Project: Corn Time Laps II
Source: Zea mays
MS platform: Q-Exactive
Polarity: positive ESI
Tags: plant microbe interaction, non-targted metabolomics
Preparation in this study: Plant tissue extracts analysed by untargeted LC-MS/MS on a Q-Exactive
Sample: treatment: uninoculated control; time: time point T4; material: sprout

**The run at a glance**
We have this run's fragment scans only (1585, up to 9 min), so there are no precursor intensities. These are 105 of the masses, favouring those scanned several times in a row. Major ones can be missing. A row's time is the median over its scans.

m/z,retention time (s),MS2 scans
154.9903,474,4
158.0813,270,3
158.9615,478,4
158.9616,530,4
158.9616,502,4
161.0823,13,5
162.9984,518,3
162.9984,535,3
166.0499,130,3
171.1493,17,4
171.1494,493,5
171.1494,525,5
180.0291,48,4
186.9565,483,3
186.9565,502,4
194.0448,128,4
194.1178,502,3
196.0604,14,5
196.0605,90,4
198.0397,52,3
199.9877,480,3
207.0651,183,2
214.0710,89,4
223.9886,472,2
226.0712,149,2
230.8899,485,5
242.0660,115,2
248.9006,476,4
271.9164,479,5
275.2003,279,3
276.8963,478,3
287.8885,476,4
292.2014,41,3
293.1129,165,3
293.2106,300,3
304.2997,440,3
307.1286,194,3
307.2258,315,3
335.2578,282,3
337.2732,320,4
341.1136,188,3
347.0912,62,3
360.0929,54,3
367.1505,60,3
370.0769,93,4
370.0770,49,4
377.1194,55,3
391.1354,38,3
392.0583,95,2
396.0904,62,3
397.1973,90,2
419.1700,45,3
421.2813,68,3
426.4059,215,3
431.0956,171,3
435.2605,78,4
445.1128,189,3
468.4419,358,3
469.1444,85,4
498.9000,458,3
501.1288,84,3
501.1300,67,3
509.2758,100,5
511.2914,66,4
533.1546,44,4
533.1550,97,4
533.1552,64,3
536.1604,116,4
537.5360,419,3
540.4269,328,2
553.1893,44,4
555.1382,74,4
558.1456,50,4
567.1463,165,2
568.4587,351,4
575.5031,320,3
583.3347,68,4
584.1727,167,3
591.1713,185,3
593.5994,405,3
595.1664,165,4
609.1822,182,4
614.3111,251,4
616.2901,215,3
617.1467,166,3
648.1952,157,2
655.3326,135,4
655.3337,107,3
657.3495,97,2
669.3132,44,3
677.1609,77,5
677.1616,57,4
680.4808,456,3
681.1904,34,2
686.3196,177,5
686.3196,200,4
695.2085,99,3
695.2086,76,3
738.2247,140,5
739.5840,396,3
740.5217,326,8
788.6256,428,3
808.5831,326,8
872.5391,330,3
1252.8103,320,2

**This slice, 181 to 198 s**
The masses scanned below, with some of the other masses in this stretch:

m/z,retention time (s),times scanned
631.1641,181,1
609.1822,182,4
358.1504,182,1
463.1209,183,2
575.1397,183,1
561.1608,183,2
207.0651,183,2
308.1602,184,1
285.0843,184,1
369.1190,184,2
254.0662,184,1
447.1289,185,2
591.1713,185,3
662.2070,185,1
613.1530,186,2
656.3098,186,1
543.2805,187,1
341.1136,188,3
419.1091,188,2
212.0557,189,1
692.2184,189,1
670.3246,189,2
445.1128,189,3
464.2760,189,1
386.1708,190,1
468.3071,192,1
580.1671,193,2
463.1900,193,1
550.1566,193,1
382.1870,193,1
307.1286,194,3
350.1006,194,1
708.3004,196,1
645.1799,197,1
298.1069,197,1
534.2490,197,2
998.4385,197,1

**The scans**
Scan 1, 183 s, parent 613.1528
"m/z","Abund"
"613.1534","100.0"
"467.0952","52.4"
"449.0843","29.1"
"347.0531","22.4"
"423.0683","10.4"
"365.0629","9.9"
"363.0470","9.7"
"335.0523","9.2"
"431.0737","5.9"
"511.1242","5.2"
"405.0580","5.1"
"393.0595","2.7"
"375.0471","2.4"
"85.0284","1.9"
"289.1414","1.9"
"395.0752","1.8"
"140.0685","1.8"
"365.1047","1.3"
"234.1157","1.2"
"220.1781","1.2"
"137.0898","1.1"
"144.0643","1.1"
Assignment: [M+Na]+ of C28H30O14; a weak lead is 3'-O-Methylmaysin, COc1cc(-c2cc(=O)c3c(O)c(C4OC(C)C(=O)C(O)C4OC4OC(C)C(O)C(O)C4O)c(O)cc3o2)ccc1O or something close to it. Confidence 0.52.
Peak assignments: 335.0523: C17H12NaO6+ | 347.0531: C18H12NaO6+ | 363.0470: C18H12NaO7+ | 365.0629: C18H14NaO7+ | 375.0471: C19H12NaO7+ | 405.0580: C20H14NaO8+ | 423.0683: C20H16NaO9+ | 431.0737: C22H16NaO8+ | 449.0843: C22H18NaO9+ | 467.0952: C22H20NaO10+ | 511.1242: C26H23O11+ | 613.1534: C28H30NaO14+ precursor

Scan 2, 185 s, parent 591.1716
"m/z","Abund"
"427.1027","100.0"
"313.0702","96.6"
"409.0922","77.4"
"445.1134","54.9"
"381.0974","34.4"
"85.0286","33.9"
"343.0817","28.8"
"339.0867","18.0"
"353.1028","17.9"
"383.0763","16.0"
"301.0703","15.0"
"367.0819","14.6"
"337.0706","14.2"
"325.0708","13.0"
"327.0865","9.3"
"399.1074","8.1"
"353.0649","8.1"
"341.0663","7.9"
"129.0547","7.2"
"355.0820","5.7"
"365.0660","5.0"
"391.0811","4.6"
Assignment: Elutes with scan 1, and the two masses fit one molecule, C28H30O14, as [M+Na]+ there and [M+H]+ here. The ion is then C28H31O14+.
Peak assignments: 85.0286: C4H5O2+ | 129.0547: C6H9O3+ | 301.0703: C16H13O6+ | 313.0702: C17H13O6+ | 325.0708: C18H13O6+ | 327.0865: C18H15O6+ | 337.0706: C19H13O6+ | 339.0867: C19H15O6+ | 341.0663: C18H13O7+ | 343.0817: C18H15O7+ | 353.0649: C19H13O7+ | 353.1028: C20H17O6+ | 355.0820: C19H15O7+ | 365.0660: C20H13O7+ | 381.0974: C21H17O7+ | 383.0763: C20H15O8+ | 399.1074: C21H19O8+ | 409.0922: C22H17O8+ | 427.1027: C22H19O9+ | 445.1134: C22H21O10+

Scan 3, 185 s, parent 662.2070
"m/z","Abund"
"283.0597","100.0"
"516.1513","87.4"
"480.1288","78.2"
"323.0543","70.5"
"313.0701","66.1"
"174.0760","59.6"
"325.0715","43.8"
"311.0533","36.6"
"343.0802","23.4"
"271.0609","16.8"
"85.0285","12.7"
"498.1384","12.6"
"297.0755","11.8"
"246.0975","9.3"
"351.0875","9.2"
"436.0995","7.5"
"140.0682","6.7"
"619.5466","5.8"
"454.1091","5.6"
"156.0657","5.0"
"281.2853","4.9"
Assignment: Ion C31H36NO15+, likely [M+H]+ of C31H35NO15; structure open. Confidence 0.86.
Peak assignments: 85.0285: C4H5O2+ | 156.0657: C7H10NO3+ | 174.0760: C7H12NO4+ | 246.0975: C10H16NO6+ | 271.0609: C15H11O5+ | 283.0597: C16H11O5+ | 297.0755: C17H13O5+ | 313.0701: C17H13O6+ | 323.0543: C18H11O6+ | 325.0715: C18H13O6+ | 343.0802: C18H15O7+ | 351.0875: C20H15O6+ | 480.1288: C25H22NO9+ | 498.1384: C25H24NO10+ | 516.1513: C25H26NO11+

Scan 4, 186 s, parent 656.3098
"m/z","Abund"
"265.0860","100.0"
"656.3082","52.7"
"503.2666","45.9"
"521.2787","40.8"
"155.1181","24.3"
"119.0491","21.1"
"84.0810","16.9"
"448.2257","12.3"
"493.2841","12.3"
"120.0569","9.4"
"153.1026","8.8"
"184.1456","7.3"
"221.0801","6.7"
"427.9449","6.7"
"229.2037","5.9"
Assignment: Low-mass fragments fit 155.1181 C8H15N2O+, 153.1026 C8H13N2O+, 84.0810 C5H10N+.

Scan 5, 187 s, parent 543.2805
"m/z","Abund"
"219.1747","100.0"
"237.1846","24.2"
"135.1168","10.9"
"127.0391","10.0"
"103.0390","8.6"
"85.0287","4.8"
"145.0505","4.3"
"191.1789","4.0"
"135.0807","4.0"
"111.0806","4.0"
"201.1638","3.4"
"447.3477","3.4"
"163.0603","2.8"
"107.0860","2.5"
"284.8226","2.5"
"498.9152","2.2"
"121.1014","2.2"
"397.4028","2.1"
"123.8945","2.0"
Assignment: Ion C27H43O11+, likely [M+H]+ of C27H42O11; structure open. Confidence 0.93.
Peak assignments: 85.0287: C4H5O2+ | 103.0390: C4H7O3+ | 127.0391: C6H7O3+ | 135.1168: C10H15+ | 145.0505: C6H9O4+ | 219.1747: C15H23O+ | 237.1846: C15H25O2+

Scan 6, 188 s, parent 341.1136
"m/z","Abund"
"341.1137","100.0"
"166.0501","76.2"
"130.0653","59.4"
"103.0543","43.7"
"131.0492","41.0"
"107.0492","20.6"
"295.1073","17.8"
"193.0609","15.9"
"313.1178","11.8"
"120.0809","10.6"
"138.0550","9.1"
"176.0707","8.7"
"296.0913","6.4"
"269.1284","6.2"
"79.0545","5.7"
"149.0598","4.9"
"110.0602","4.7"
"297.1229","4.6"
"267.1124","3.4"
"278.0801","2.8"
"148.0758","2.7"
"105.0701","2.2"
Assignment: Ion formula probably C18H17N2O5+. Confidence 0.66.
Peak assignments: 79.0545: C6H7+ | 103.0543: C8H7+ | 107.0492: C7H7O+ | 110.0602: C6H8NO+ | 120.0809: C8H10N+ | 130.0653: C9H8N+ | 131.0492: C9H7O+ | 138.0550: C7H8NO2+ | 149.0598: C9H9O2+ | 166.0501: C8H8NO3+ | 176.0707: C10H10NO2+ | 193.0609: C9H9N2O3+ | 267.1124: C16H15N2O2+ loss of C2H2O3 | 269.1284: C16H17N2O2+ loss of C2O3 | 295.1073: C17H15N2O3+ loss of CH2O2 | 296.0913: C17H14NO4+ loss of CH3NO | 297.1229: C17H17N2O3+ loss of CO2 | 313.1178: C17H17N2O4+ loss of CO | 341.1137: C18H17N2O5+ precursor

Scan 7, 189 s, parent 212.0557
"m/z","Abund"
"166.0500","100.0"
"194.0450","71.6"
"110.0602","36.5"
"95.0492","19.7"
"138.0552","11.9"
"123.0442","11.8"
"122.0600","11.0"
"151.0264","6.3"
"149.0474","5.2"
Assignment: Likely DIMBOA, COc1ccc2c(c1)OC(O)C(=O)N2O (C9H9NO5, [M+H]+). Confidence 0.80.
Peak assignments: 95.0492: C6H7O+ | 110.0602: C6H8NO+ | 122.0600: C7H8NO+ loss of C2H2O4 | 123.0442: C7H7O2+ loss of C2H3NO3 | 138.0552: C7H8NO2+ loss of C2H2O3 | 166.0500: C8H8NO3+ loss of CH2O2 | 194.0450: C9H8NO4+ loss of H2O
Possible structures for C9H9NO5 [M+H]+ (probability): DIMBOA, COc1ccc2c(c1)OC(O)C(=O)N2O 0.80 | other 0.20

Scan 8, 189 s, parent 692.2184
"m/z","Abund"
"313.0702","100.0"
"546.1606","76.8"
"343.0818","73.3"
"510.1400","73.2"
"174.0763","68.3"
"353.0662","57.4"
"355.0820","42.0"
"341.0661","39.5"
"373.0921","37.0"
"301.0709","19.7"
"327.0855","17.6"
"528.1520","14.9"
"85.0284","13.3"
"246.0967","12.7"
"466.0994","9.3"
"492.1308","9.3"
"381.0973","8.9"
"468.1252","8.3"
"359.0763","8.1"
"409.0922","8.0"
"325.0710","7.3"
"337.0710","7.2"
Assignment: Ion C32H38NO16+, likely [M+H]+ of C32H37NO16; structure open. Confidence 0.81.
Peak assignments: 85.0284: C4H5O2+ | 174.0763: C7H12NO4+ | 246.0967: C10H16NO6+ | 301.0709: C16H13O6+ | 313.0702: C17H13O6+ | 325.0710: C18H13O6+ | 327.0855: C18H15O6+ | 337.0710: C19H13O6+ | 341.0661: C18H13O7+ | 343.0818: C18H15O7+ | 353.0662: C19H13O7+ | 355.0820: C19H15O7+ | 359.0763: C18H15O8+ | 373.0921: C19H17O8+ | 381.0973: C21H17O7+ | 409.0922: C22H17O8+ | 466.0994: C20H20NO12+ | 510.1400: C26H24NO10+ | 528.1520: C26H26NO11+ | 546.1606: C26H28NO12+

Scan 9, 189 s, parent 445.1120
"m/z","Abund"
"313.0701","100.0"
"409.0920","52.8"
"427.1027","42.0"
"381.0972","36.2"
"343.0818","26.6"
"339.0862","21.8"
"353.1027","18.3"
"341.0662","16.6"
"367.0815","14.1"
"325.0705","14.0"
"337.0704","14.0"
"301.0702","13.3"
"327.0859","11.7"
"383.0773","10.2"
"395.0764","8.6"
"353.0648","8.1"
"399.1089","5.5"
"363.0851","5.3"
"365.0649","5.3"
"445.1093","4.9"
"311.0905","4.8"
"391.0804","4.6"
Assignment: Ion C22H21O10+, likely [M+H]+ of C22H20O10; structure open. Confidence 0.75.
Peak assignments: 301.0702: C16H13O6+ | 311.0905: C18H15O5+ | 313.0701: C17H13O6+ | 325.0705: C18H13O6+ | 327.0859: C18H15O6+ | 337.0704: C19H13O6+ | 339.0862: C19H15O6+ | 341.0662: C18H13O7+ | 343.0818: C18H15O7+ | 353.0648: C19H13O7+ loss of C3H8O3 | 353.1027: C20H17O6+ loss of C2H4O4 | 363.0851: C21H15O6+ | 365.0649: C20H13O7+ | 367.0815: C20H15O7+ loss of C2H6O3 | 381.0972: C21H17O7+ loss of CH2O2 + H2O | 383.0773: C20H15O8+ loss of C2H6O2 | 391.0804: C22H15O7+ loss of 3 H2O | 395.0764: C21H15O8+ | 399.1089: C21H19O8+ loss of CH2O2 | 409.0920: C22H17O8+ loss of 2 H2O | 427.1027: C22H19O9+ loss of H2O | 445.1093: C22H21O10+ precursor

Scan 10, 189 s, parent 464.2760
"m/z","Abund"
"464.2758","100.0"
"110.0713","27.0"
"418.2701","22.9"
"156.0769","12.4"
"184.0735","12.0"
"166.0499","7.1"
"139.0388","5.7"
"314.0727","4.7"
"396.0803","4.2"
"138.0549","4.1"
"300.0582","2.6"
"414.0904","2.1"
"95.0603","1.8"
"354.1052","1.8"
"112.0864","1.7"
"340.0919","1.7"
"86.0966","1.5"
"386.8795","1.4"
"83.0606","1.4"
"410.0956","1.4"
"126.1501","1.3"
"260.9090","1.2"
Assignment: Precursor loses CH2O2 to 418.2701. Ranked ion formulas (unconfirmed): C24H38N3O6+ 0.79. If right, neutral C24H37N3O6, [M+H]+. Assuming C24H38N3O6+: fragments: 418.2701 C23H36N3O4+, 166.0499 C8H8NO3+, 156.0769 C6H10N3O2+, 139.0388 C7H7O3+, 138.0549 C7H8NO2+, 112.0864 C5H10N3+, 110.0713 C5H8N3+, 95.0603 C5H7N2+, 86.0966 C5H12N+, 83.0606 C4H7N2+.

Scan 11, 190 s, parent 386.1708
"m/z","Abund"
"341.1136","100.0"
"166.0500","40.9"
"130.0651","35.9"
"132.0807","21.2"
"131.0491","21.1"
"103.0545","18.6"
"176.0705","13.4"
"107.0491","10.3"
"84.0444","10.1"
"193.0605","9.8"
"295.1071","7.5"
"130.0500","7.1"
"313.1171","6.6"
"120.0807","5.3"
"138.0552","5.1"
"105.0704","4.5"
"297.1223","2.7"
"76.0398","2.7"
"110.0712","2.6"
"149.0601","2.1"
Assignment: Ion formula probably C20H24N3O5+. Confidence 0.51.
Peak assignments: 84.0444: C4H6NO+ | 103.0545: C8H7+ | 105.0704: C8H9+ | 107.0491: C7H7O+ | 120.0807: C8H10N+ | 130.0500: C5H8NO3+ | 130.0651: C9H8N+ | 131.0491: C9H7O+ | 132.0807: C9H10N+ | 138.0552: C7H8NO2+ | 166.0500: C8H8NO3+ | 176.0705: C10H10NO2+ | 193.0605: C9H9N2O3+ | 295.1071: C17H15N2O3+ loss of C3H9NO2 | 313.1171: C17H17N2O4+ loss of C3H7NO | 341.1136: C18H17N2O5+ loss of C2H7N

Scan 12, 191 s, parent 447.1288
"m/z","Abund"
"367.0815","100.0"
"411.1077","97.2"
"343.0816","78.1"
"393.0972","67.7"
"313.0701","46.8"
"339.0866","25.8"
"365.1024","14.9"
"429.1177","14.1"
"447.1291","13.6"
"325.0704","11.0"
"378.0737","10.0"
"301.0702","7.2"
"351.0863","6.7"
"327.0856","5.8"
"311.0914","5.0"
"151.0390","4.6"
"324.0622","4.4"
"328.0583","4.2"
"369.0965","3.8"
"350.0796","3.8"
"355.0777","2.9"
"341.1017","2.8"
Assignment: [M+H]+ of C22H22O10; a weak lead is COc1cc(-c2cc(=O)c3c(O)c(C4OC(C)C(O)C(O)C4O)c(O)cc3o2)ccc1O or something close to it. Confidence 0.53.
Peak assignments: 151.0390: C8H7O3+ | 301.0702: C16H13O6+ | 311.0914: C18H15O5+ | 313.0701: C17H13O6+ | 325.0704: C18H13O6+ | 327.0856: C18H15O6+ | 339.0866: C19H15O6+ | 343.0816: C18H15O7+ | 351.0863: C20H15O6+ | 365.1024: C21H17O6+ | 367.0815: C20H15O7+ | 393.0972: C22H17O7+ loss of 3 H2O | 411.1077: C22H19O8+ loss of 2 H2O | 429.1177: C22H21O9+ loss of H2O | 447.1291: C22H23O10+ precursor

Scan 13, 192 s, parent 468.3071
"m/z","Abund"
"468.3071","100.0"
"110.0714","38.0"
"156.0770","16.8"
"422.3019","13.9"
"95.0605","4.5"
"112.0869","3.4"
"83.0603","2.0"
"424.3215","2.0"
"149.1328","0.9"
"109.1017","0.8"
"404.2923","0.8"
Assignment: Ion C24H42N3O6+, likely [M+H]+ of C24H41N3O6; structure open. Confidence 0.93.
Peak assignments: 83.0603: C4H7N2+ | 95.0605: C5H7N2+ | 110.0714: C5H8N3+ | 112.0869: C5H10N3+ | 156.0770: C6H10N3O2+ | 422.3019: C23H40N3O4+ loss of CH2O2 | 468.3071: C24H42N3O6+ precursor

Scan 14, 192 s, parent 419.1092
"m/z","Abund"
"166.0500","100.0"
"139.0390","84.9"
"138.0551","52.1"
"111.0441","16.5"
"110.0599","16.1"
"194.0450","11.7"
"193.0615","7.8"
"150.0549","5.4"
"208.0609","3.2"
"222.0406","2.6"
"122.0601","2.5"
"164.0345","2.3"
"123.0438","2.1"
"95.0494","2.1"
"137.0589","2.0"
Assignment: Ranked ion formulas (unconfirmed): C19H19N2O9+ 0.57; C20H23N2O4S2+ 0.15. If right, neutral C19H18N2O9, [M+H]+. Assuming C19H19N2O9+: fragments: 194.0450 C9H8NO4+, 193.0615 C9H9N2O3+, 166.0500 C8H8NO3+, 150.0549 C8H8NO2+, 139.0390 C7H7O3+, 138.0551 C7H8NO2+, 111.0441 C6H7O2+, 110.0599 C6H8NO+.

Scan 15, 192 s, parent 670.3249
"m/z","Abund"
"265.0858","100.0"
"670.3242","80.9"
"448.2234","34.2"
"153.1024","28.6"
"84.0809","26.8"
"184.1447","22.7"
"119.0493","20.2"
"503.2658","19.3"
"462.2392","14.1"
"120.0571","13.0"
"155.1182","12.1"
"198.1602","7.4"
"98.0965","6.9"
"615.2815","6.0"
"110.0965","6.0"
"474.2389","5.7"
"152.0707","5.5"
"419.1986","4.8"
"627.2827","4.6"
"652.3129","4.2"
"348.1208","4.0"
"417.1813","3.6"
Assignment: Low-mass fragments fit 155.1182 C8H15N2O+, 153.1024 C8H13N2O+, 152.0707 C8H10NO2+, 110.0965 C7H12N+, 98.0965 C6H12N+, 84.0809 C5H10N+.

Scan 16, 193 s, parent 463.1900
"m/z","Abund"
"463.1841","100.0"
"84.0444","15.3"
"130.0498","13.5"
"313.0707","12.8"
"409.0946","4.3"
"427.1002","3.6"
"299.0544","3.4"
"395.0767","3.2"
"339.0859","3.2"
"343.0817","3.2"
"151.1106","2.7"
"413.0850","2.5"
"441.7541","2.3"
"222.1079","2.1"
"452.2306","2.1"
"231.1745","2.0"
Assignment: Low-mass fragments fit 130.0498 C5H8NO3+, 84.0444 C4H6NO+. Ranked ion formulas (unconfirmed): C23H31N2O6S+ 0.14.

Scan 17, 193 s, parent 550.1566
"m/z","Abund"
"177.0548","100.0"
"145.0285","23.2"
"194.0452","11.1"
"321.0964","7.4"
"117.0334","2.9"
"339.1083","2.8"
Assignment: Ion C25H28NO13+, likely [M+H]+ of C25H27NO13; structure open. Confidence 0.94.
Peak assignments: 145.0285: C9H5O2+ | 177.0548: C10H9O3+ | 194.0452: C9H8NO4+ | 321.0964: C16H17O7+

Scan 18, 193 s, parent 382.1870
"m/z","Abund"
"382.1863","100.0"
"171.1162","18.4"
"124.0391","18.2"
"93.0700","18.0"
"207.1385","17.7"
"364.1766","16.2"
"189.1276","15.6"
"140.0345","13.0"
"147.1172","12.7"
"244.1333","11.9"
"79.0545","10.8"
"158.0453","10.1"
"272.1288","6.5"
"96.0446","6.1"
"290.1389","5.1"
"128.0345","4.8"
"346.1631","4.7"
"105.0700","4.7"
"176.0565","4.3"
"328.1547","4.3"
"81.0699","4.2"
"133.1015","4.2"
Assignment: Ion formula probably C19H28NO7+. Confidence 0.81.
Peak assignments: 79.0545: C6H7+ | 81.0699: C6H9+ | 93.0700: C7H9+ | 96.0446: C5H6NO+ | 105.0700: C8H9+ | 124.0391: C6H6NO2+ | 128.0345: C5H6NO3+ | 133.1015: C10H13+ | 140.0345: C6H6NO3+ | 147.1172: C11H15+ | 158.0453: C6H8NO4+ | 171.1162: C13H15+ | 189.1276: C13H17O+ | 207.1385: C13H19O2+ | 244.1333: C15H18NO2+ | 272.1288: C16H18NO3+ | 290.1389: C16H20NO4+ loss of C3H8O3 | 328.1547: C19H22NO4+ loss of 3 H2O | 364.1766: C19H26NO6+ loss of H2O | 382.1863: C19H28NO7+ precursor

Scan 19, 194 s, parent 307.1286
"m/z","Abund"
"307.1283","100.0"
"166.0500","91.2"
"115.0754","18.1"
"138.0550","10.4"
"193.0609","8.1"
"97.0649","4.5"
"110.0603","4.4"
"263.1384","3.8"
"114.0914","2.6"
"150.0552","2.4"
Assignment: Ion formula probably C15H19N2O5+. Another ion of the same compound would help confirm this. Confidence 0.67.
Peak assignments: 97.0649: C6H9O+ | 110.0603: C6H8NO+ | 115.0754: C6H11O2+ | 138.0550: C7H8NO2+ | 166.0500: C8H8NO3+ | 193.0609: C9H9N2O3+ | 263.1384: C14H19N2O3+ loss of CO2 | 307.1283: C15H19N2O5+ precursor

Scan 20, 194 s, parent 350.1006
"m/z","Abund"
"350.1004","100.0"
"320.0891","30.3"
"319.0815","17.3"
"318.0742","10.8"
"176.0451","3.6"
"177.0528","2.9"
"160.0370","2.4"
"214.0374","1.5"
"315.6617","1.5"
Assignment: Precursor loses CH2O to 320.0891, CH4O to 318.0742. Ranked ion formulas (unconfirmed): C18H15F3NO3+ 0.25.

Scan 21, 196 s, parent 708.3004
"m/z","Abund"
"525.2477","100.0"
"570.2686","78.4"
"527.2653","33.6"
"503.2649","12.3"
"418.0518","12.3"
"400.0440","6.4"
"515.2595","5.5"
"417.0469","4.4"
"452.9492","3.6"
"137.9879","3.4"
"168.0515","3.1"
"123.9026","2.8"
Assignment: Ranked ion formulas (unconfirmed): C38H46NO12+ 0.26.

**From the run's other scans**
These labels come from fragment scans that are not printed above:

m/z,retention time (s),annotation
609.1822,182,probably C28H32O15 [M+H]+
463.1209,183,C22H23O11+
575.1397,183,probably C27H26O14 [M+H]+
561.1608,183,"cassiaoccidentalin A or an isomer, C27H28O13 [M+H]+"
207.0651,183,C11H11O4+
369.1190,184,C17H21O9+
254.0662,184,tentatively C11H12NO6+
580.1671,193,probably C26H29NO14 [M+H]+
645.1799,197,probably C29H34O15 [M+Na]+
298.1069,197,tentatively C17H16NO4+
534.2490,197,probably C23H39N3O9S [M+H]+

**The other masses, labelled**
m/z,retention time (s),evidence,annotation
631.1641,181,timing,probably [M+Na]+ of the molecule that gives 609.1822 (C28H32O15)
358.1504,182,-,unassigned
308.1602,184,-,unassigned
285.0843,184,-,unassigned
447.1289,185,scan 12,"tentatively COc1cc(-c2cc(=O)c3c(O)c(C4OC(C)C(O)C(O)C4O)c(O)cc3o2)ccc1O or an isomer, C22H22O10 [M+H]+"
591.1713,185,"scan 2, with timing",probably [M+H]+ of the molecule that gives 613.1530 (tentatively 3'-O-Methylmaysin or an isomer)
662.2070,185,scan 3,probably C31H35NO15 [M+H]+
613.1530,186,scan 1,"tentatively 3'-O-Methylmaysin or an isomer, C28H30O14 [M+Na]+"
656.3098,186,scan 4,unassigned
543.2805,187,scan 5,probably C27H42O11 [M+H]+
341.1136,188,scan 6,tentatively C18H17N2O5+
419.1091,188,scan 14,unassigned
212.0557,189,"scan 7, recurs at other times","likely DIMBOA, C9H9NO5 [M+H]+ (perhaps background, or a peak's tail)"
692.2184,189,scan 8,probably C32H37NO16 [M+H]+
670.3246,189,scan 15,unassigned
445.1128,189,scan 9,probably C22H20O10 [M+H]+
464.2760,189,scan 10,unassigned
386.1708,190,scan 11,tentatively C20H24N3O5+
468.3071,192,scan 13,probably C24H41N3O6 [M+H]+
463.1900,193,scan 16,unassigned
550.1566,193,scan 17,probably C25H27NO13 [M+H]+
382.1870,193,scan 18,tentatively C19H28NO7+
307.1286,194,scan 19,tentatively C15H19N2O5+
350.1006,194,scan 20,unassigned
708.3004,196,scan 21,unassigned
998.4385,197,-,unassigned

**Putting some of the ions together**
- At 182 s, 2 masses probably come from one molecule, C28H32O15: 609.1822 [M+H]+ and 631.1641 [M+Na]+.
- At 186 s, 2 masses probably come from one molecule, tentatively 3'-O-Methylmaysin or an isomer (C28H30O14): 613.1530 [M+Na]+ and 591.1713 [M+H]+.